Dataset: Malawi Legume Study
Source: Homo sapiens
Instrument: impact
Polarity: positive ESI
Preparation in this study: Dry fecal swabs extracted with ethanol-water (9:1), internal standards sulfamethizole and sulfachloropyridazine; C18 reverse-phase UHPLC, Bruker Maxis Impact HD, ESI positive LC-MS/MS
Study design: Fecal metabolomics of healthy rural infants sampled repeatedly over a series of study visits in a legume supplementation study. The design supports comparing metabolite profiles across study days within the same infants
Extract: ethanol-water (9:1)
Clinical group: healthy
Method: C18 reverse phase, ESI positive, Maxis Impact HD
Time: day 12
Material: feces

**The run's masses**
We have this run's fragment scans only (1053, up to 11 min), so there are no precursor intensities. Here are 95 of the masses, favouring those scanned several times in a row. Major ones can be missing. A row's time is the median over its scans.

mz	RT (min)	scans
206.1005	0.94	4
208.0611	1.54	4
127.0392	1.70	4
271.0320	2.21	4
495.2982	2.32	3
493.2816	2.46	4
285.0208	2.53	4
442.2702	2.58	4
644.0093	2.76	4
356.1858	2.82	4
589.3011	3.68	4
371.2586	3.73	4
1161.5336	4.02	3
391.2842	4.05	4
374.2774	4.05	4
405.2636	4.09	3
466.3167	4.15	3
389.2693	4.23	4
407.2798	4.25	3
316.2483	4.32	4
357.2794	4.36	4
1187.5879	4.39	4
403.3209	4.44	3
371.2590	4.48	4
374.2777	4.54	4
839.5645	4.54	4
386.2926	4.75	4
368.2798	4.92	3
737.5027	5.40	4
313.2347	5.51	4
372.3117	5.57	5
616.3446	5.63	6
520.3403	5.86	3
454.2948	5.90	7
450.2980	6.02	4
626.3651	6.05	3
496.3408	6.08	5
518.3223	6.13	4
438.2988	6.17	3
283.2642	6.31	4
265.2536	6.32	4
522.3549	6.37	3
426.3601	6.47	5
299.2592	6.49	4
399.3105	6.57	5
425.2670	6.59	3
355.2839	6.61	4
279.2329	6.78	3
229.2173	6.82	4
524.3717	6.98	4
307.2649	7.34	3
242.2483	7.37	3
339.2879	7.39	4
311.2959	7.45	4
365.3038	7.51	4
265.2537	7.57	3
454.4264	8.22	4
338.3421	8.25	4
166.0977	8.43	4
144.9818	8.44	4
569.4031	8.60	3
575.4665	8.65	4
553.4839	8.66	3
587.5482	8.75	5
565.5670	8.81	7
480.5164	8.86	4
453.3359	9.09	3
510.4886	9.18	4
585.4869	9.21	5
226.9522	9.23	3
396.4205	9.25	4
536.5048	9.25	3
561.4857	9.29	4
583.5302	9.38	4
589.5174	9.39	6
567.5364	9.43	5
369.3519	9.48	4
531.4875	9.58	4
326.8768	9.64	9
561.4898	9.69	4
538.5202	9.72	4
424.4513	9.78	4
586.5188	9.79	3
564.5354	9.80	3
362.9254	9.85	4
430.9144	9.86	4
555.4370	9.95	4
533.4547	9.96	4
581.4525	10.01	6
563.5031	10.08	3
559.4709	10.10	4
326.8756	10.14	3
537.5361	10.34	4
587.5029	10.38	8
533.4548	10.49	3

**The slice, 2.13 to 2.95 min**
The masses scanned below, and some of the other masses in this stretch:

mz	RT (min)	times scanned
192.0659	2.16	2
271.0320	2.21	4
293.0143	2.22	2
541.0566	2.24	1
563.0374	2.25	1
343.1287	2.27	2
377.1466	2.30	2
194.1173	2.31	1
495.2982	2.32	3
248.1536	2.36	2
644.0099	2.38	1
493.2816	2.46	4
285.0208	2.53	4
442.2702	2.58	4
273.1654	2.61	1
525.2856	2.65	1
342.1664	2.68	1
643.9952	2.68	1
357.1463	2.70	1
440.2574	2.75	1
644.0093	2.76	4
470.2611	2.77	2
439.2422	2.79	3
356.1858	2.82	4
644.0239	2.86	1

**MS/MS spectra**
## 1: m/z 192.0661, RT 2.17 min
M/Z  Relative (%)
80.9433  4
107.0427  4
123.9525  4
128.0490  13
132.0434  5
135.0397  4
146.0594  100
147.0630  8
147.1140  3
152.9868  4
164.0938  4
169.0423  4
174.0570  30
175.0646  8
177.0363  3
[M+H]+ of C10H9NO3; best candidate, uncertain: (2-oxo-2,3-dihydro-1H-indol-3-yl)acetic acid, O=C(O)CC1C(O)=Nc2ccccc21. This scan alone may not settle the call. Confidence 0.57.
Candidates for C10H9NO3 [M+H]+, with the chance of each: (2-oxo-2,3-dihydro-1H-indol-3-yl)acetic acid, O=C(O)CC1C(O)=Nc2ccccc21 0.57 | 5-hydroxyindole-3-acetic acid, O=C(O)Cc1c[nH]c2ccc(O)cc12 0.04 | none of these 0.39

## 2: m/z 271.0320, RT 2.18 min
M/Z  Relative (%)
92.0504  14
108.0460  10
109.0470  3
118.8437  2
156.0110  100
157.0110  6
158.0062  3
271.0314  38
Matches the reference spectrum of sulfamethizole. Formula C9H10N4O2S2, ion [M+H]+, structure Cc1nnc(NS(=O)(=O)c2ccc(N)cc2)s1.

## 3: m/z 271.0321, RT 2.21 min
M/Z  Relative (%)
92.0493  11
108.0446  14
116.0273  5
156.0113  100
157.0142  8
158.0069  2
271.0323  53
Putatively sulfamethizole (C9H10N4O2S2, [M+H]+): Cc1nnc(NS(=O)(=O)c2ccc(N)cc2)s1

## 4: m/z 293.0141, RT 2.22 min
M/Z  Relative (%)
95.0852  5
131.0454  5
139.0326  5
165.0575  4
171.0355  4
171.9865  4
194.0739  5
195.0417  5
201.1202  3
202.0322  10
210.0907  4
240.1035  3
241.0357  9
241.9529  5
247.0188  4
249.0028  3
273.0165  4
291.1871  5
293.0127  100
Elutes with scan 2, and together they fit one molecule, C9H10N4O2S2, as [M+H]+ there and [M+Na]+ here. So this ion is probably C9H10N4NaO2S2+.

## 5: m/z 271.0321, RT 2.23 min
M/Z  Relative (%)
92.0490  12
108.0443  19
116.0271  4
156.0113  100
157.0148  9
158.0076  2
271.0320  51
Neutral formula C9H10N4O2S2 ([M+H]+); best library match sulfamethizole, SMILES Cc1nnc(NS(=O)(=O)c2ccc(N)cc2)s1. Class: Benzenoids / Benzene and substituted derivatives.

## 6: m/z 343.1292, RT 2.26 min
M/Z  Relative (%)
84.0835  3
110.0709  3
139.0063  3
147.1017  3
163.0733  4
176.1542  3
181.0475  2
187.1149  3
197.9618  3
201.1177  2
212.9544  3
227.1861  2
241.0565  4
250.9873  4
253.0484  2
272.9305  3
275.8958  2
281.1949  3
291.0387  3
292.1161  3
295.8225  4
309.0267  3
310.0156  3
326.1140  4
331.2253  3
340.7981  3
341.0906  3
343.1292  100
Ion formula probably C18H19N2O5+. This scan alone may not settle the call.

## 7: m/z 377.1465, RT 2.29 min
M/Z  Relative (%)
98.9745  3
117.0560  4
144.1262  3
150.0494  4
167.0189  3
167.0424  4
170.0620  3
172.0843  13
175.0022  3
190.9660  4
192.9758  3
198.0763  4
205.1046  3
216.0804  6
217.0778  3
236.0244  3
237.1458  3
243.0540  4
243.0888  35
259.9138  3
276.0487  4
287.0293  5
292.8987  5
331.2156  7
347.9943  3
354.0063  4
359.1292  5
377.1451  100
[M+H]+ of C17H20N4O6; best candidate, uncertain: Riboflavin, Cc1cc2nc3c(=O)[nH]c(=O)nc-3n(CC(O)C(O)C(O)CO)c2cc1C. Confidence 0.56. Likely class: Pteridines and derivatives.
Candidates for C17H20N4O6 [M+H]+, with the chance of each: Riboflavin, Cc1cc2nc3c(=O)[nH]c(=O)nc-3n(CC(O)C(O)C(O)CO)c2cc1C 0.56 | Cc1ccc2c(nc3c(=O)[nH]c(=O)nc-3n2CC(O)C(O)C(O)CO)c1C 0.07 | none of these 0.37

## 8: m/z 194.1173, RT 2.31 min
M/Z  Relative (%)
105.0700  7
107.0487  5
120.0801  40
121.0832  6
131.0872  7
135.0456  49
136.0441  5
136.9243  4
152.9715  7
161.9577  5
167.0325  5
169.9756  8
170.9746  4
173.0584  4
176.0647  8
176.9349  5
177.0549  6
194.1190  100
Ion formula C11H16NO2+; adduct and structure open. This scan alone may not settle the call.

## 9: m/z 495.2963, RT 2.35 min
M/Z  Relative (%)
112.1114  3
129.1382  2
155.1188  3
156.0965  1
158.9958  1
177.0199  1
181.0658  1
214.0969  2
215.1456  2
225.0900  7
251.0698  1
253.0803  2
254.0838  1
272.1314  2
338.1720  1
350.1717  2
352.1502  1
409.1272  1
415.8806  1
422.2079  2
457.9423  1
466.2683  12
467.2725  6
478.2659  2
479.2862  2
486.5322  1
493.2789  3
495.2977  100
Ion C28H39N4O4+, likely [M+H]+ of C28H38N4O4; structure open. This scan alone may not settle the call. Confidence 0.83.
Candidates for C28H38N4O4 [M+H]+, with the chance of each: O=C1CC(c2ccc(O)cc2)NCCCNCCCCN(C(=O)C=Cc2ccc(O)cc2)CCCN1 0.08 | O=C1CC2NCCCNCCCCN(CCCN1)C(=O)CCc1ccc(O)c(c1)Oc1ccc2cc1 (in silico) 0.07 | none of these 0.85

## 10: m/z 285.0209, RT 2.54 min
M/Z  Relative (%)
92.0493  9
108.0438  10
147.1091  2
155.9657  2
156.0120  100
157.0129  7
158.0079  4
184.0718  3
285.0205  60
[M+H]+ of C10H9ClN4O2S; best candidate, uncertain: Sulfachloropyridazine, Nc1ccc(S(=O)(=O)Nc2ccc(Cl)nn2)cc1. This scan alone may not settle the call. Confidence 0.54.
Candidates for C10H9ClN4O2S [M+H]+, with the chance of each: Sulfachloropyridazine, Nc1ccc(S(=O)(=O)Nc2ccc(Cl)nn2)cc1 0.54 | Sulfaclozine, Nc1ccc(S(=O)(=O)Nc2cncc(Cl)n2)cc1 0.31 | sulfachlorpyrazine, Nc1ccc(S(=O)(=O)Nc2cnc(Cl)cn2)cc1 0.04 | none of these 0.11

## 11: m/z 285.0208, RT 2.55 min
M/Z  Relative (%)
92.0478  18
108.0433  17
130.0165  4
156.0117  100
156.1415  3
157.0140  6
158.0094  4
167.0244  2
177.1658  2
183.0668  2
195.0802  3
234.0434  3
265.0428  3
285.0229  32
[M+H]+ of C10H9ClN4O2S; best candidate, uncertain: Sulfachloropyridazine, Nc1ccc(S(=O)(=O)Nc2ccc(Cl)nn2)cc1. Confidence 0.52. Likely class: Benzene and substituted derivatives. This scan alone may not settle the call.
Candidates for C10H9ClN4O2S [M+H]+, with the chance of each: Sulfachloropyridazine, Nc1ccc(S(=O)(=O)Nc2ccc(Cl)nn2)cc1 0.52 | Sulfaclozine, Nc1ccc(S(=O)(=O)Nc2cncc(Cl)n2)cc1 0.33 | none of these 0.15

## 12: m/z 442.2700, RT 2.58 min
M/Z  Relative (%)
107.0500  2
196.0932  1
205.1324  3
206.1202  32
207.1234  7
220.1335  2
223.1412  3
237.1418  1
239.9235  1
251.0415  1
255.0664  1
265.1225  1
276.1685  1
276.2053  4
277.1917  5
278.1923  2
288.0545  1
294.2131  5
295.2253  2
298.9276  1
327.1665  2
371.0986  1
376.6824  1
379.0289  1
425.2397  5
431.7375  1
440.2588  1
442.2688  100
Ion formula probably C25H36N3O4+. This scan alone may not settle the call.

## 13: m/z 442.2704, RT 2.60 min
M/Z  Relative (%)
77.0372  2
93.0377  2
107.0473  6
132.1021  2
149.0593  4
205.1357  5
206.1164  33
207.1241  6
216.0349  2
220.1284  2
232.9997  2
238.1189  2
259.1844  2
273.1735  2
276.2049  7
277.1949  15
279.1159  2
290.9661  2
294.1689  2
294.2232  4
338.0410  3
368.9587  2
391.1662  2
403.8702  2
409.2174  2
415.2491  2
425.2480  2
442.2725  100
Ion formula probably C25H36N3O4+. This scan alone may not settle the call.

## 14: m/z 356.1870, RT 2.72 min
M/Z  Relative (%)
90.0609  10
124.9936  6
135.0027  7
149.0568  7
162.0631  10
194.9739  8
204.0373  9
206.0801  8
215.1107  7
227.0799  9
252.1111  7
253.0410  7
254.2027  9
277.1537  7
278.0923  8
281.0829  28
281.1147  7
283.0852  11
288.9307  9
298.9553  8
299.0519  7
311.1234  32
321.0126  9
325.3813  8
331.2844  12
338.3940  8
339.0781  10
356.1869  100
Ion formula probably C21H26NO4+.

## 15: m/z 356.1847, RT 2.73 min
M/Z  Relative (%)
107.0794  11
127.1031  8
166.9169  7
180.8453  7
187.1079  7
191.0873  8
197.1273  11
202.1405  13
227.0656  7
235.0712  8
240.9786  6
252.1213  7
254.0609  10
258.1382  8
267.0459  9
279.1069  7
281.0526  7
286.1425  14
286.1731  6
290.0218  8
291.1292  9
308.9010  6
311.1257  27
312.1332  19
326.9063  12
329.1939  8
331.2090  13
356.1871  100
Ion formula probably C21H26NO4+. This scan alone may not settle the call.

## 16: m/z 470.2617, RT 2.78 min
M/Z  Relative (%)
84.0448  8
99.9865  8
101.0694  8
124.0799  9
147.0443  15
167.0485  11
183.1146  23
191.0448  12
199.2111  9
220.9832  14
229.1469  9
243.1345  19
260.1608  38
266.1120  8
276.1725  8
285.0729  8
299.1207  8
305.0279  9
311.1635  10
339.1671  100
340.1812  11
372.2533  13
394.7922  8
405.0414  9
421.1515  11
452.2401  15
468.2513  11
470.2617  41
Fragment formulas: 339.1671 C15H23N4O5+, 260.1608 C11H22N3O4+, 243.1345 C11H19N2O4+. Ion formula probably C21H36N5O7+. Confidence 0.53.

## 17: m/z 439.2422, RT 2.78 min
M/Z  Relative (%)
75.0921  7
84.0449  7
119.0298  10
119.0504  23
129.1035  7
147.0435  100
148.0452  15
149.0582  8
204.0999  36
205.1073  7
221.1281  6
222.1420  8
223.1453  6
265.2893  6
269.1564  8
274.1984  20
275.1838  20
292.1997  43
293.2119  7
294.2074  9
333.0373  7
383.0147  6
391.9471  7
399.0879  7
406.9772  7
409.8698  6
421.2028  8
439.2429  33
Small ions: 129.1035 C6H13N2O+, 84.0449 C4H6NO+, 75.0921 C3H11N2+.

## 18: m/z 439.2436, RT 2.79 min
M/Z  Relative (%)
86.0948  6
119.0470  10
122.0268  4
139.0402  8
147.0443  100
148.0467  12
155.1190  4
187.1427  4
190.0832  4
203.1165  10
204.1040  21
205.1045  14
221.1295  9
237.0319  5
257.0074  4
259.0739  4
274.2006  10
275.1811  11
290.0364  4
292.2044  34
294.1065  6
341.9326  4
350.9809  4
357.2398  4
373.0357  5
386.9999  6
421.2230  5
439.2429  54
Ion formula probably C25H32N3O4+. What was isolated is the M+1 isotope of that ion. Confidence 0.59.

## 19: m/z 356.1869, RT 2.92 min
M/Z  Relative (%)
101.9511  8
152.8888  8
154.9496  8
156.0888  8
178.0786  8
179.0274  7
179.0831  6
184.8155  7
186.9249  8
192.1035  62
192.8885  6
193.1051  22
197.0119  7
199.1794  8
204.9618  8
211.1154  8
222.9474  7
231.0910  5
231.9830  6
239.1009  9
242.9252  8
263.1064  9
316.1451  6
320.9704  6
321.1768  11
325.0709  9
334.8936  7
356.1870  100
Ion formula probably C21H26NO4+.

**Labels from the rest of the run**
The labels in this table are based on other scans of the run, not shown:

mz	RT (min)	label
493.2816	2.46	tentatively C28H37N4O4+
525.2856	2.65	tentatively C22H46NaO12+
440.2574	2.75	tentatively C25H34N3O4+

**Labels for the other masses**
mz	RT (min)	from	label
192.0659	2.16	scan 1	tentatively (2-oxo-2,3-dihydro-1H-indol-3-yl)acetic acid, C10H9NO3 [M+H]+
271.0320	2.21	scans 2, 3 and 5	putatively sulfamethizole, C9H10N4O2S2 [M+H]+, often an added standard
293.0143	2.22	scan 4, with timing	probably [M+Na]+ of the molecule that gives 271.0320 (putatively sulfamethizole), often an added standard
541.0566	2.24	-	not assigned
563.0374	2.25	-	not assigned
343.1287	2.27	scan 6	tentatively C18H19N2O5+
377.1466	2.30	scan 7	tentatively Riboflavin, C17H20N4O6 [M+H]+
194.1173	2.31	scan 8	probably C11H16NO2+
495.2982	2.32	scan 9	probably C28H38N4O4 [M+H]+
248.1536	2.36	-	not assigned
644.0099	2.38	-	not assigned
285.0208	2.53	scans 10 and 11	tentatively Sulfachloropyridazine, C10H9ClN4O2S [M+H]+, often an added standard
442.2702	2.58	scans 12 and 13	tentatively C25H36N3O4+
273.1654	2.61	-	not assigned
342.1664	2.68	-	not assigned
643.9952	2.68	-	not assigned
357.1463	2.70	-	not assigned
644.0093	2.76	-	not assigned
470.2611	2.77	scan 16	tentatively C21H36N5O7+
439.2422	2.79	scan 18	perhaps an isotope peak of C25H32N3O4+
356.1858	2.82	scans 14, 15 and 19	tentatively C21H26NO4+
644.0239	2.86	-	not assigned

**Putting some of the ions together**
- At 2.21 min, 2 masses probably come from one molecule, putatively sulfamethizole (C9H10N4O2S2), often an added standard: 271.0320 [M+H]+ and 293.0143 [M+Na]+.